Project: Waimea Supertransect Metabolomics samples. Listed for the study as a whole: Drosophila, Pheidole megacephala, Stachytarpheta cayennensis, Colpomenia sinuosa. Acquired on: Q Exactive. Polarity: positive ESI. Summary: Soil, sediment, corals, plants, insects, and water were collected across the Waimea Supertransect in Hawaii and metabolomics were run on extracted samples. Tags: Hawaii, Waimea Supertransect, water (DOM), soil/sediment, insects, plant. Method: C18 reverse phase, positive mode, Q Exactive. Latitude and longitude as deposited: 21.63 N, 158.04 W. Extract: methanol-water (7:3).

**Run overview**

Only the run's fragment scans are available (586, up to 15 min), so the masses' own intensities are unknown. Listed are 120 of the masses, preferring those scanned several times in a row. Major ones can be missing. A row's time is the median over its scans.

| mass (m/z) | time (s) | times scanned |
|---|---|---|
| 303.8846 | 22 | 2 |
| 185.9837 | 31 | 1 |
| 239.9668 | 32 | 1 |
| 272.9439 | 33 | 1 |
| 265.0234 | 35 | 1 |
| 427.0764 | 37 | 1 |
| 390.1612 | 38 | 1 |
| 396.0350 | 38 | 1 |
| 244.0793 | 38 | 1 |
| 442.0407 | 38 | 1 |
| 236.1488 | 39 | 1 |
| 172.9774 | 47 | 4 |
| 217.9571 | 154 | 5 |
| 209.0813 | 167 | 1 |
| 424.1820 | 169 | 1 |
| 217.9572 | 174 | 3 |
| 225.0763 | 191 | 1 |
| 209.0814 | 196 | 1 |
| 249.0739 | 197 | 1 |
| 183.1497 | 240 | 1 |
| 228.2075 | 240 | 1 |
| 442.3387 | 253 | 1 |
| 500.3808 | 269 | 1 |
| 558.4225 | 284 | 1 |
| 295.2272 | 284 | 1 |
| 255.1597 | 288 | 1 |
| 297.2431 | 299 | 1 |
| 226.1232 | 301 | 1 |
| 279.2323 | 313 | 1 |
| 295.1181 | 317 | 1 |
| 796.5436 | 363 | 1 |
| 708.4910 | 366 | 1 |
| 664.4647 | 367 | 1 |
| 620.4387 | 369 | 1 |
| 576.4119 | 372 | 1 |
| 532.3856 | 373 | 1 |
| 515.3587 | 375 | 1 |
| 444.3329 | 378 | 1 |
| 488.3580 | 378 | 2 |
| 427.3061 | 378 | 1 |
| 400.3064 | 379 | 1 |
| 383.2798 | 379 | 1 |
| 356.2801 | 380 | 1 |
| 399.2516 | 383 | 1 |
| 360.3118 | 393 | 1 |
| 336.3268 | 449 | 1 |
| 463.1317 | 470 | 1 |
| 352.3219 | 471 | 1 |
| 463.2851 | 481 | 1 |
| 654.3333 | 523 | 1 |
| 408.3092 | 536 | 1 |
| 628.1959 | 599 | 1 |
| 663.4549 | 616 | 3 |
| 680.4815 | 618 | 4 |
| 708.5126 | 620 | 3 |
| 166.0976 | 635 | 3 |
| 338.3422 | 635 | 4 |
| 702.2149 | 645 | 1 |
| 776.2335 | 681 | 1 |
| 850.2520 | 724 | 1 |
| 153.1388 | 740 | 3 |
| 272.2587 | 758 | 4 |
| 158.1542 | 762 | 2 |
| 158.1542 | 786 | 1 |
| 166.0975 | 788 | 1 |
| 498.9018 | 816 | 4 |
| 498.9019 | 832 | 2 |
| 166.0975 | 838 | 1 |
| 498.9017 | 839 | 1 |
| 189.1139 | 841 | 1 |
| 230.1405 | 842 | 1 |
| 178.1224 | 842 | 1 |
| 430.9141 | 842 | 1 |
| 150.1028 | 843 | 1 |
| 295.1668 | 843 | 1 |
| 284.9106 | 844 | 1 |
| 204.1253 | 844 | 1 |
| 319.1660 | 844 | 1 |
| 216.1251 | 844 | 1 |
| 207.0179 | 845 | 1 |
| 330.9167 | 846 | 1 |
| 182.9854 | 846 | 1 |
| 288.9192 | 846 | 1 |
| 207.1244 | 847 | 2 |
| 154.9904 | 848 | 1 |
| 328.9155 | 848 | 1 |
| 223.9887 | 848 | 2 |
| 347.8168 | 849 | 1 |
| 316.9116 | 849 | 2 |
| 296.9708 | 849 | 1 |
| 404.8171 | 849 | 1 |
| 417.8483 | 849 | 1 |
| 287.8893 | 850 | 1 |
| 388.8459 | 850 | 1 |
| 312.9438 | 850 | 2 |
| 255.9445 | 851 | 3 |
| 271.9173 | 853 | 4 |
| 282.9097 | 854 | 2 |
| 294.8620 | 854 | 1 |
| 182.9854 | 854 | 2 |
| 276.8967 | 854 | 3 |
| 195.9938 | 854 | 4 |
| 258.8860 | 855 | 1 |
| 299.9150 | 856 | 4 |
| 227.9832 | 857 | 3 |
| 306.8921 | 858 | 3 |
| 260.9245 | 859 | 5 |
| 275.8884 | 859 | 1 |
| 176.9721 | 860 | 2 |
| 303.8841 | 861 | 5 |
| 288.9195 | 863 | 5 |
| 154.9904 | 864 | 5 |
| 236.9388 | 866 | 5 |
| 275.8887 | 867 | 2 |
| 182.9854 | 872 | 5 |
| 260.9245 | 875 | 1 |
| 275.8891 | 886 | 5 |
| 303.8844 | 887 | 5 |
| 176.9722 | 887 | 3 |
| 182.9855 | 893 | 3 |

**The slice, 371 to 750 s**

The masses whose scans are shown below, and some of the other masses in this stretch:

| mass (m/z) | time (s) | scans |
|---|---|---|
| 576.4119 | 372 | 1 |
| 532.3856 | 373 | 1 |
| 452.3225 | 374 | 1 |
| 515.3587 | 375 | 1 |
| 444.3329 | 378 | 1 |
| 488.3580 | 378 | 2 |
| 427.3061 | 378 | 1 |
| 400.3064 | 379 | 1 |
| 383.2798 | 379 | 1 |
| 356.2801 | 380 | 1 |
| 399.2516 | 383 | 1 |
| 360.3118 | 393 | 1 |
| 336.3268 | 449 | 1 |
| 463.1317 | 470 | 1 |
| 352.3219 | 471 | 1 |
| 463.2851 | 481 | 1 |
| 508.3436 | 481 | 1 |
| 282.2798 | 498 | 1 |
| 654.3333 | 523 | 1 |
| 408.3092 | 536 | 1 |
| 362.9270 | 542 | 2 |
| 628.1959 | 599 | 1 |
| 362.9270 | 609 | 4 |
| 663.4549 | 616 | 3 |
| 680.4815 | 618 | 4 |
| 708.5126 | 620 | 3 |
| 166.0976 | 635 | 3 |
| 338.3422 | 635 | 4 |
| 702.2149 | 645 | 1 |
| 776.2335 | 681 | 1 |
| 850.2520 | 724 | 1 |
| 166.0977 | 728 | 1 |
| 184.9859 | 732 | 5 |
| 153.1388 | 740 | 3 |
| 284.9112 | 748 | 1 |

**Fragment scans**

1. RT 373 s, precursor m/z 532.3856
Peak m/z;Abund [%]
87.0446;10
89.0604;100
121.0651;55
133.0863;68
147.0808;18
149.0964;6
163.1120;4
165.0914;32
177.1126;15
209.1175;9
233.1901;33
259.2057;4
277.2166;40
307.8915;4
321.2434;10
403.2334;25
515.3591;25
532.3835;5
Likely CC(C)(C)CC(C)(C)c1ccc(OCCOCCOCCOCCOCCOCCOCCO)cc1 (C28H50O8, [M+NH4]+). Confidence 0.74. Class: Benzene and substituted derivatives.
Annotated peaks:
87.0446 = C4H7O2+
121.0651 = C8H9O+
147.0808 = C10H11O+
149.0964 = C10H13O+
163.1120 = C11H15O+
165.0914 = C10H13O2+
209.1175 = C12H17O3+
233.1901 = C16H25O+
259.2057 = C18H27O+
277.2166 = C18H29O2+
403.2334 = C20H35O8+
515.3591 = C28H51O8+ (NH3 lost)
532.3835 = precursor
Candidates for C28H50O8 [M+NH4]+, with the chance of each:
CC(C)(C)CC(C)(C)c1ccc(OCCOCCOCCOCCOCCOCCOCCO)cc1: 74%
other: 26%

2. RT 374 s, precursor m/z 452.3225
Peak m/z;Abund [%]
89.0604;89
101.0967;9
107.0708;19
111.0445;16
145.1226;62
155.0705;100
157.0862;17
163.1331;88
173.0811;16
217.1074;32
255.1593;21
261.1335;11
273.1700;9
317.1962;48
Likely Bis[2-(2-butoxyethoxy)ethyl] hexandioate, CCCCOCCOCCOC(=O)CCCCC(=O)OCCOCCOCCCC (C22H42O8, [M+NH4]+). Confidence 0.71.
Annotated peaks:
89.0604 = C4H9O2+
101.0967 = C6H13O+
107.0708 = C4H11O3+
111.0445 = C6H7O2+
145.1226 = C8H17O2+
155.0705 = C8H11O3+
157.0862 = C8H13O3+
163.1331 = C8H19O3+
173.0811 = C8H13O4+
217.1074 = C10H17O5+
Candidates for C22H42O8 [M+NH4]+, with the chance of each:
Bis[2-(2-butoxyethoxy)ethyl] hexandioate, CCCCOCCOCCOC(=O)CCCCC(=O)OCCOCCOCCCC: 71%
bis[2-(2-butoxyethoxy)ethyl] 2-propylpropanedioate, CCCCOCCOCCOC(=O)C(CCC)C(=O)OCCOCCOCCCC: 3%
other: 26%

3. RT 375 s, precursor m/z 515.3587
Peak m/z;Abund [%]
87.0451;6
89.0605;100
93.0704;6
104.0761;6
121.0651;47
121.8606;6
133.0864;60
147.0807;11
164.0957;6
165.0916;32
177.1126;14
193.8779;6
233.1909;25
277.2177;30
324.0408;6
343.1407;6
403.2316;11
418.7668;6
Comes out with scan 1, and together they fit one molecule, C28H50O8, as [M+NH4]+ there and [M+H]+ here. Tentatively CC(C)(C)CC(C)(C)c1ccc(OCCOCCOCCOCCOCCOCCOCCO)cc1 (C28H50O8, [M+H]+). Confidence 0.69. Class: Benzene and substituted derivatives.
Annotated peaks:
87.0451 = C4H7O2+
93.0704 = C7H9+
121.0651 = C8H9O+
147.0807 = C10H11O+
165.0916 = C10H13O2+
233.1909 = C16H25O+
277.2177 = C18H29O2+
Candidates for C28H50O8 [M+H]+, with the chance of each:
CC(C)(C)CC(C)(C)c1ccc(OCCOCCOCCOCCOCCOCCOCCO)cc1: 69%
other: 31%

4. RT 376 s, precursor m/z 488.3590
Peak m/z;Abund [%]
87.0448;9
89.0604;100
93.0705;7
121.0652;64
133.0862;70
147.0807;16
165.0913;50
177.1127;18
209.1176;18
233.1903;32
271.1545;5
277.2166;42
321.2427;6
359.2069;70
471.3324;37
Likely CC(C)(C)CC(C)(C)c1ccc(OCCOCCOCCOCCOCCOCCO)cc1 (C26H46O7, [M+NH4]+). Confidence 0.78. Class: Benzene and substituted derivatives.
Annotated peaks:
87.0448 = C4H7O2+
93.0705 = C7H9+
121.0652 = C8H9O+
147.0807 = C10H11O+
165.0913 = C10H13O2+
209.1176 = C12H17O3+
233.1903 = C16H25O+
271.1545 = C14H23O5+
359.2069 = C18H31O7+
471.3324 = C26H47O7+ (NH3 lost)
Candidates for C26H46O7 [M+NH4]+, with the chance of each:
CC(C)(C)CC(C)(C)c1ccc(OCCOCCOCCOCCOCCOCCO)cc1: 78%
other: 22%

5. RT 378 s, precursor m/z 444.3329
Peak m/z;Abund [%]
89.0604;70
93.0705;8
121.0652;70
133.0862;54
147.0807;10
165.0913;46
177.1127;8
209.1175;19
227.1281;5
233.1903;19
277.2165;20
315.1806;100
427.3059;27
Likely CC(C)(C)CC(C)(C)c1ccc(OCCOCCOCCOCCOCCO)cc1 (C24H42O6, [M+NH4]+). Confidence 0.77. Class: Benzene and substituted derivatives.
Annotated peaks:
93.0705 = C7H9+
121.0652 = C8H9O+
147.0807 = C10H11O+
165.0913 = C10H13O2+
209.1175 = C12H17O3+
227.1281 = C12H19O4+
233.1903 = C16H25O+
315.1806 = C16H27O6+
427.3059 = C24H43O6+ (NH3 lost)
Candidates for C24H42O6 [M+NH4]+, with the chance of each:
CC(C)(C)CC(C)(C)c1ccc(OCCOCCOCCOCCOCCO)cc1: 77%
other: 23%

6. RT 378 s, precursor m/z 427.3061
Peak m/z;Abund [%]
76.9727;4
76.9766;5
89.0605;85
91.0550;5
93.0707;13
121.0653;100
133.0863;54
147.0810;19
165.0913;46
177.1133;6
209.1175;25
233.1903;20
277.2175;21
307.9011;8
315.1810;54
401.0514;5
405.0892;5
Comes out with scan 5, and the two masses fit one molecule, C24H42O6, as [M+NH4]+ there and [M+H]+ here. Tentatively CC(C)(C)CC(C)(C)c1ccc(OCCOCCOCCOCCOCCO)cc1 (C24H42O6, [M+H]+). Confidence 0.65. Class: Benzene and substituted derivatives.
Annotated peaks:
91.0550 = C7H7+
93.0707 = C7H9+
121.0653 = C8H9O+
147.0810 = C10H11O+
165.0913 = C10H13O2+
209.1175 = C12H17O3+
233.1903 = C16H25O+
277.2175 = C18H29O2+
315.1810 = C16H27O6+
Candidates for C24H42O6 [M+H]+, with the chance of each:
CC(C)(C)CC(C)(C)c1ccc(OCCOCCOCCOCCOCCO)cc1: 65%
CCCCCC(C)(C)c1ccc(OCCOCCOCCOCCOCCO)cc1: 4%
other: 31%

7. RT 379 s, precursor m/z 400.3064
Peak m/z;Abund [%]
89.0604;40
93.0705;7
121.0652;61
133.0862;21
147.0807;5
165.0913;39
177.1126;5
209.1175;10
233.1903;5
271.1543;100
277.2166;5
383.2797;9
Likely Triton X-45(n=4), CC(C)(C)CC(C)(C)c1ccc(OCCOCCOCCOCCO)cc1 (C22H38O5, [M+NH4]+). Confidence 0.79. Class: Benzene and substituted derivatives.
Annotated peaks:
93.0705 = C7H9+
121.0652 = C8H9O+
147.0807 = C10H11O+
165.0913 = C10H13O2+
209.1175 = C12H17O3+
271.1543 = C14H23O5+
383.2797 = C22H39O5+ (NH3 lost)
Candidates for C22H38O5 [M+NH4]+, with the chance of each:
Triton X-45(n=4), CC(C)(C)CC(C)(C)c1ccc(OCCOCCOCCOCCO)cc1: 79%
other: 21%

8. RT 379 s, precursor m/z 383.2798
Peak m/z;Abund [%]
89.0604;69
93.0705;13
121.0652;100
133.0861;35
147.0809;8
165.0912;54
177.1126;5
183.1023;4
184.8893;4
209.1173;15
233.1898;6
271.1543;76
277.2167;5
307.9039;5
Appears at about the same time as scan 7, and together they fit one molecule, C22H38O5, as [M+NH4]+ there and [M+H]+ here. Likely Triton X-45(n=4), CC(C)(C)CC(C)(C)c1ccc(OCCOCCOCCOCCO)cc1 (C22H38O5, [M+H]+). Confidence 0.76. Class: Benzene and substituted derivatives.
Annotated peaks:
93.0705 = C7H9+
121.0652 = C8H9O+
147.0809 = C10H11O+
165.0912 = C10H13O2+
183.1023 = C10H15O3+
209.1173 = C12H17O3+
271.1543 = C14H23O5+
277.2167 = C18H29O2+
Candidates for C22H38O5 [M+H]+, with the chance of each:
Triton X-45(n=4), CC(C)(C)CC(C)(C)c1ccc(OCCOCCOCCOCCO)cc1: 76%
other: 24%

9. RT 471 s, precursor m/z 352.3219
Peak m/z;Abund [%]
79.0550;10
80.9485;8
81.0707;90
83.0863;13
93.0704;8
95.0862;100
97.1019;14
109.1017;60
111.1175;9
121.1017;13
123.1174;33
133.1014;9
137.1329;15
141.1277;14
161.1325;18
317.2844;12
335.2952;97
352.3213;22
A weak lead: FA 22:3, C22H38O2, [M+NH4]+. Confidence 0.54.
Annotated peaks:
79.0550 = C6H7+
81.0707 = C6H9+
83.0863 = C6H11+
93.0704 = C7H9+
95.0862 = C7H11+
97.1019 = C7H13+
109.1017 = C8H13+
111.1175 = C8H15+
121.1017 = C9H13+
123.1174 = C9H15+
133.1014 = C10H13+
137.1329 = C10H17+
141.1277 = C9H17O+
161.1325 = C12H17+
317.2844 = C22H37O+ (H2O + NH3 lost)
335.2952 = C22H39O2+ (NH3 lost)
352.3213 = precursor

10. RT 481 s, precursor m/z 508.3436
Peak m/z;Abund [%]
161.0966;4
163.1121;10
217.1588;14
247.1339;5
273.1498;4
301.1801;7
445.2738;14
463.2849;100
Ion formula probably C32H46NO4+. Confidence 0.56.
Annotated peaks:
161.0966 = C11H13O+
163.1121 = C11H15O+
217.1588 = C15H21O+
247.1339 = C15H19O3+
273.1498 = C17H21O3+
301.1801 = C19H25O3+
445.2738 = C30H37O3+
463.2849 = C30H39O4+ (C2H7N lost)

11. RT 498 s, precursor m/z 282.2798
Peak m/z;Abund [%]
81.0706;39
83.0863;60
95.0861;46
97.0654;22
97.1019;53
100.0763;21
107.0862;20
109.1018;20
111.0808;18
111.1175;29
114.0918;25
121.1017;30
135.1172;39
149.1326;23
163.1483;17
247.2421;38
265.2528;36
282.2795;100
A weak lead: FA 18:1 amide, C18H35NO, [M+H]+. Confidence 0.52.
Annotated peaks:
81.0706 = C6H9+
83.0863 = C6H11+
95.0861 = C7H11+
97.0654 = C6H9O+
97.1019 = C7H13+
100.0763 = C5H10NO+
107.0862 = C8H11+
109.1018 = C8H13+
111.0808 = C7H11O+
111.1175 = C8H15+
114.0918 = C6H12NO+
121.1017 = C9H13+
135.1172 = C10H15+
149.1326 = C11H17+
247.2421 = C18H31+ (H2O + NH3 lost)
265.2528 = C18H33O+ (NH3 lost)
282.2795 = precursor

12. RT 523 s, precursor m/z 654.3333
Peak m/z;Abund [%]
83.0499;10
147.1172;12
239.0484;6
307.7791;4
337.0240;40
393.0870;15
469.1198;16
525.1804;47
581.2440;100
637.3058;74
Tentatively CC(C)(C)c1ccc(OP2(=O)OCC3(CO2)COP(=O)(Oc2ccc(C(C)(C)C)cc2C(C)(C)C)OC3)c(C(C)(C)C)c1 (C33H50O8P2, [M+NH4]+). Confidence 0.66. Class: Organic phosphoric acids and derivatives.
Annotated peaks:
83.0499 = C5H7O+
147.1172 = C11H15+
239.0484 = C11H12O4P+
337.0240 = C11H15O8P2+
393.0870 = C15H23O8P2+
469.1198 = C21H27O8P2+
525.1804 = C25H35O8P2+
581.2440 = C29H43O8P2+ (C4H11N lost)
637.3058 = C33H51O8P2+ (NH3 lost)
Candidates for C33H50O8P2 [M+NH4]+, with the chance of each:
CC(C)(C)c1ccc(OP2(=O)OCC3(CO2)COP(=O)(Oc2ccc(C(C)(C)C)cc2C(C)(C)C)OC3)c(C(C)(C)C)c1: 66%
other: 34%

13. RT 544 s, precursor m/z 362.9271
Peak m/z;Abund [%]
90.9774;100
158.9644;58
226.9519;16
Reads as salt cluster ion. Confidence 0.94.

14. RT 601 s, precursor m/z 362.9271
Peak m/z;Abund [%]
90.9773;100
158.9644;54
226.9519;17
Reads as salt cluster ion. Confidence 0.94.

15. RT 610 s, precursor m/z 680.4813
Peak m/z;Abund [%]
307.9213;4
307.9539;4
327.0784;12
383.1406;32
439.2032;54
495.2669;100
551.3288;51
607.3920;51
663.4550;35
Likely Tris(2,4-di-tert-butylphenyl)phosphate, CC(C)(C)c1ccc(OP(=O)(Oc2ccc(C(C)(C)C)cc2C(C)(C)C)Oc2ccc(C(C)(C)C)cc2C(C)(C)C)c(C(C)(C)C)c1 (C42H63O4P, [M+NH4]+). Confidence 0.84. Class: Organic phosphoric acids and derivatives.
Annotated peaks:
327.0784 = C18H16O4P+
383.1406 = C22H24O4P+
439.2032 = C26H32O4P+
495.2669 = C30H40O4P+
551.3288 = C34H48O4P+
607.3920 = C38H56O4P+ (C4H11N lost)
663.4550 = C42H64O4P+ (NH3 lost)
Candidates for C42H63O4P [M+NH4]+, with the chance of each:
Tris(2,4-di-tert-butylphenyl)phosphate, CC(C)(C)c1ccc(OP(=O)(Oc2ccc(C(C)(C)C)cc2C(C)(C)C)Oc2ccc(C(C)(C)C)cc2C(C)(C)C)c(C(C)(C)C)c1: 84%
other: 16%

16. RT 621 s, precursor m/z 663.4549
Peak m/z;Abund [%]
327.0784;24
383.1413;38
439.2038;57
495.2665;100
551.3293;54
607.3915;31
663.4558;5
Elutes with scan 15, and the two masses fit one molecule, C42H63O4P, as [M+NH4]+ there and [M+H]+ here. Tris(2,4-di-tert-butylphenyl)phosphate, C42H63O4P, [M+H]+, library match (level 2). SMILES CC(C)(C)c1ccc(OP(=O)(Oc2ccc(C(C)(C)C)cc2C(C)(C)C)Oc2ccc(C(C)(C)C)cc2C(C)(C)C)c(C(C)(C)C)c1.
Annotated peaks:
383.1413 = C22H24O4P+
439.2038 = C26H32O4P+
495.2665 = C30H40O4P+
551.3293 = C34H48O4P+
607.3915 = C38H56O4P+ (C4H8 lost)
663.4558 = precursor

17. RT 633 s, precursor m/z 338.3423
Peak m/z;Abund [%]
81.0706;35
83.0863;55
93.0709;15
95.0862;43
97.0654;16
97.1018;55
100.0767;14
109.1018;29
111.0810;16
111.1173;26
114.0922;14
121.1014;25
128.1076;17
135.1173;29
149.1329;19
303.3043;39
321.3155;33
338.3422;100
C22H44NO+; most likely C22H43NO as [M+H]+. No structure assigned. Confidence 0.97. Class: Fatty Acyls.
Annotated peaks:
81.0706 = C6H9+
83.0863 = C6H11+
93.0709 = C7H9+
95.0862 = C7H11+
97.0654 = C6H9O+
97.1018 = C7H13+
100.0767 = C5H10NO+
109.1018 = C8H13+
111.0810 = C7H11O+
111.1173 = C8H15+
114.0922 = C6H12NO+
121.1014 = C9H13+
128.1076 = C7H14NO+
135.1173 = C10H15+
149.1329 = C11H17+
321.3155 = C22H41O+ (NH3 lost)
338.3422 = precursor

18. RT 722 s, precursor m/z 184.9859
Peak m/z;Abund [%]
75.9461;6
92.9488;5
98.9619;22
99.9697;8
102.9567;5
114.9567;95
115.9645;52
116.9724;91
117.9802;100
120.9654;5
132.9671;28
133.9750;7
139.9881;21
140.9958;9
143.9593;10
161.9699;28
Reads as inorganic or metal-containing ion. Confidence 0.80.

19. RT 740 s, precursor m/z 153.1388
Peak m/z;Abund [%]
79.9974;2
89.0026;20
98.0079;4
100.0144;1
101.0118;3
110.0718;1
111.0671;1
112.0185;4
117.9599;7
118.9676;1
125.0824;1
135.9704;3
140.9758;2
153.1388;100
Not annotated.

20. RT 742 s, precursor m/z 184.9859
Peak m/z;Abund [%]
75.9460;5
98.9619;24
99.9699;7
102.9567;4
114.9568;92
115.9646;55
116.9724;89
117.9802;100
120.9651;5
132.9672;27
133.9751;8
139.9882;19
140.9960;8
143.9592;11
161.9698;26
Reads as inorganic or metal-containing ion. Confidence 0.80.

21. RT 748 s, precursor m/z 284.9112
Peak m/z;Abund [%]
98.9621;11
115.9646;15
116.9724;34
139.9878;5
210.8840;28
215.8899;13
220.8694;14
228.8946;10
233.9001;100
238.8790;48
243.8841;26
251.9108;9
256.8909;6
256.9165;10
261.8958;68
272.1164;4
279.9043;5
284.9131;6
Reads as inorganic or metal-containing ion. Confidence 0.80.

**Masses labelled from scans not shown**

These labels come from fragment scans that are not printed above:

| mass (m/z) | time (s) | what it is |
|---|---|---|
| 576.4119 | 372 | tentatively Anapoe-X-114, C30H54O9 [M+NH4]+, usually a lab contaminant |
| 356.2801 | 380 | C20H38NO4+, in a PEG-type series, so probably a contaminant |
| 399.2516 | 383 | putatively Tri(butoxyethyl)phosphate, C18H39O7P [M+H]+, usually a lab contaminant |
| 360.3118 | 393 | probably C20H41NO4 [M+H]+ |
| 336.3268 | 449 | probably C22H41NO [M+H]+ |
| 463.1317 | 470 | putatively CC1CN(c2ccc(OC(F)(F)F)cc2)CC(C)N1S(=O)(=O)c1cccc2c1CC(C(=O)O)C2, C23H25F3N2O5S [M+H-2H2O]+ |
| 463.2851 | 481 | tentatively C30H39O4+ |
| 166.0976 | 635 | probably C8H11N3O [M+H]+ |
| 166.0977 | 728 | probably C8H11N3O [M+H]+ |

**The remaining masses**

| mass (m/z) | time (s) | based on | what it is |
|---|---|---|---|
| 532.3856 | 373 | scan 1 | likely CC(C)(C)CC(C)(C)c1ccc(OCCOCCOCCOCCOCCOCCOCCO)cc1, C28H50O8 [M+NH4]+, usually a lab contaminant |
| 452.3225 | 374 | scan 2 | likely Bis[2-(2-butoxyethoxy)ethyl] hexandioate, C22H42O8 [M+NH4]+, usually a lab contaminant |
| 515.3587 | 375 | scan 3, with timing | probably [M+H]+ of the molecule that gives 532.3856 (C28H50O8), usually a lab contaminant |
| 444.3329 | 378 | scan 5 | likely CC(C)(C)CC(C)(C)c1ccc(OCCOCCOCCOCCOCCO)cc1, C24H42O6 [M+NH4]+, usually a lab contaminant |
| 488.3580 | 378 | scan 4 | likely CC(C)(C)CC(C)(C)c1ccc(OCCOCCOCCOCCOCCOCCO)cc1, C26H46O7 [M+NH4]+, usually a lab contaminant |
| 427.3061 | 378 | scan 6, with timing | probably [M+H]+ of the molecule that gives 444.3329 (likely CC(C)(C)CC(C)(C)c1ccc(OCCOCCOCCOCCOCCO)cc1), usually a lab contaminant |
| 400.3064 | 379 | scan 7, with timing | probably [M+NH4]+ of the molecule that gives 383.2798 (likely Triton X-45(n=4)), usually a lab contaminant |
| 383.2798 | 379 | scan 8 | likely Triton X-45(n=4), C22H38O5 [M+H]+, usually a lab contaminant |
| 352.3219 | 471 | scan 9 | tentatively FA 22:3, C22H38O2 [M+NH4]+ |
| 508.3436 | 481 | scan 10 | tentatively C32H46NO4+ |
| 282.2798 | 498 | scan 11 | tentatively FA 18:1 amide, C18H35NO [M+H]+, usually a lab contaminant |
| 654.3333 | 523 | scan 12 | tentatively CC(C)(C)c1ccc(OP2(=O)OCC3(CO2)COP(=O)(Oc2ccc(C(C)(C)C)cc2C(C)(C)C)OC3)c(C(C)(C)C)c1, C33H50O8P2 [M+NH4]+, usually a lab contaminant |
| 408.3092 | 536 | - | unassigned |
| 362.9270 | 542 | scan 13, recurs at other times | probably a salt cluster ion (perhaps background, or a peak's tail) |
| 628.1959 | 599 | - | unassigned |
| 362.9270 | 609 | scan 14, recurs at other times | probably a salt cluster ion (perhaps background, or a peak's tail) |
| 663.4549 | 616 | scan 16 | putatively Tris(2,4-di-tert-butylphenyl)phosphate, C42H63O4P [M+H]+, usually a lab contaminant |
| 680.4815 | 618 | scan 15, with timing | probably [M+NH4]+ of the molecule that gives 663.4549 (putatively Tris(2,4-di-tert-butylphenyl)phosphate), usually a lab contaminant |
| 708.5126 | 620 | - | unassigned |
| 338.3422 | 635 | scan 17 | probably C22H43NO [M+H]+ |
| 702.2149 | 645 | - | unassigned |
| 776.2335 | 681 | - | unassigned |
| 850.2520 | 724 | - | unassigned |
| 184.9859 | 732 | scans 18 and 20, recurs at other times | probably an inorganic or metal-containing ion (perhaps background, or a peak's tail) |
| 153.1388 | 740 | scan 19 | unassigned |
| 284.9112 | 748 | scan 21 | probably an inorganic or metal-containing ion |

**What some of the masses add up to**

- At 373 s, 2 masses probably come from one molecule, likely CC(C)(C)CC(C)(C)c1ccc(OCCOCCOCCOCCOCCOCCOCCO)cc1 (C28H50O8), usually a lab contaminant: 532.3856 [M+NH4]+ and 515.3587 [M+H]+.
- At 378 s, 2 masses probably come from one molecule, likely CC(C)(C)CC(C)(C)c1ccc(OCCOCCOCCOCCOCCO)cc1 (C24H42O6), usually a lab contaminant: 444.3329 [M+NH4]+ and 427.3061 [M+H]+.
- At 379 s, 2 masses probably come from one molecule, likely Triton X-45(n=4) (C22H38O5), usually a lab contaminant: 383.2798 [M+H]+ and 400.3064 [M+NH4]+.
- At 616 s, 2 masses probably come from one molecule, putatively Tris(2,4-di-tert-butylphenyl)phosphate (C42H63O4P), usually a lab contaminant: 663.4549 [M+H]+ and 680.4815 [M+NH4]+.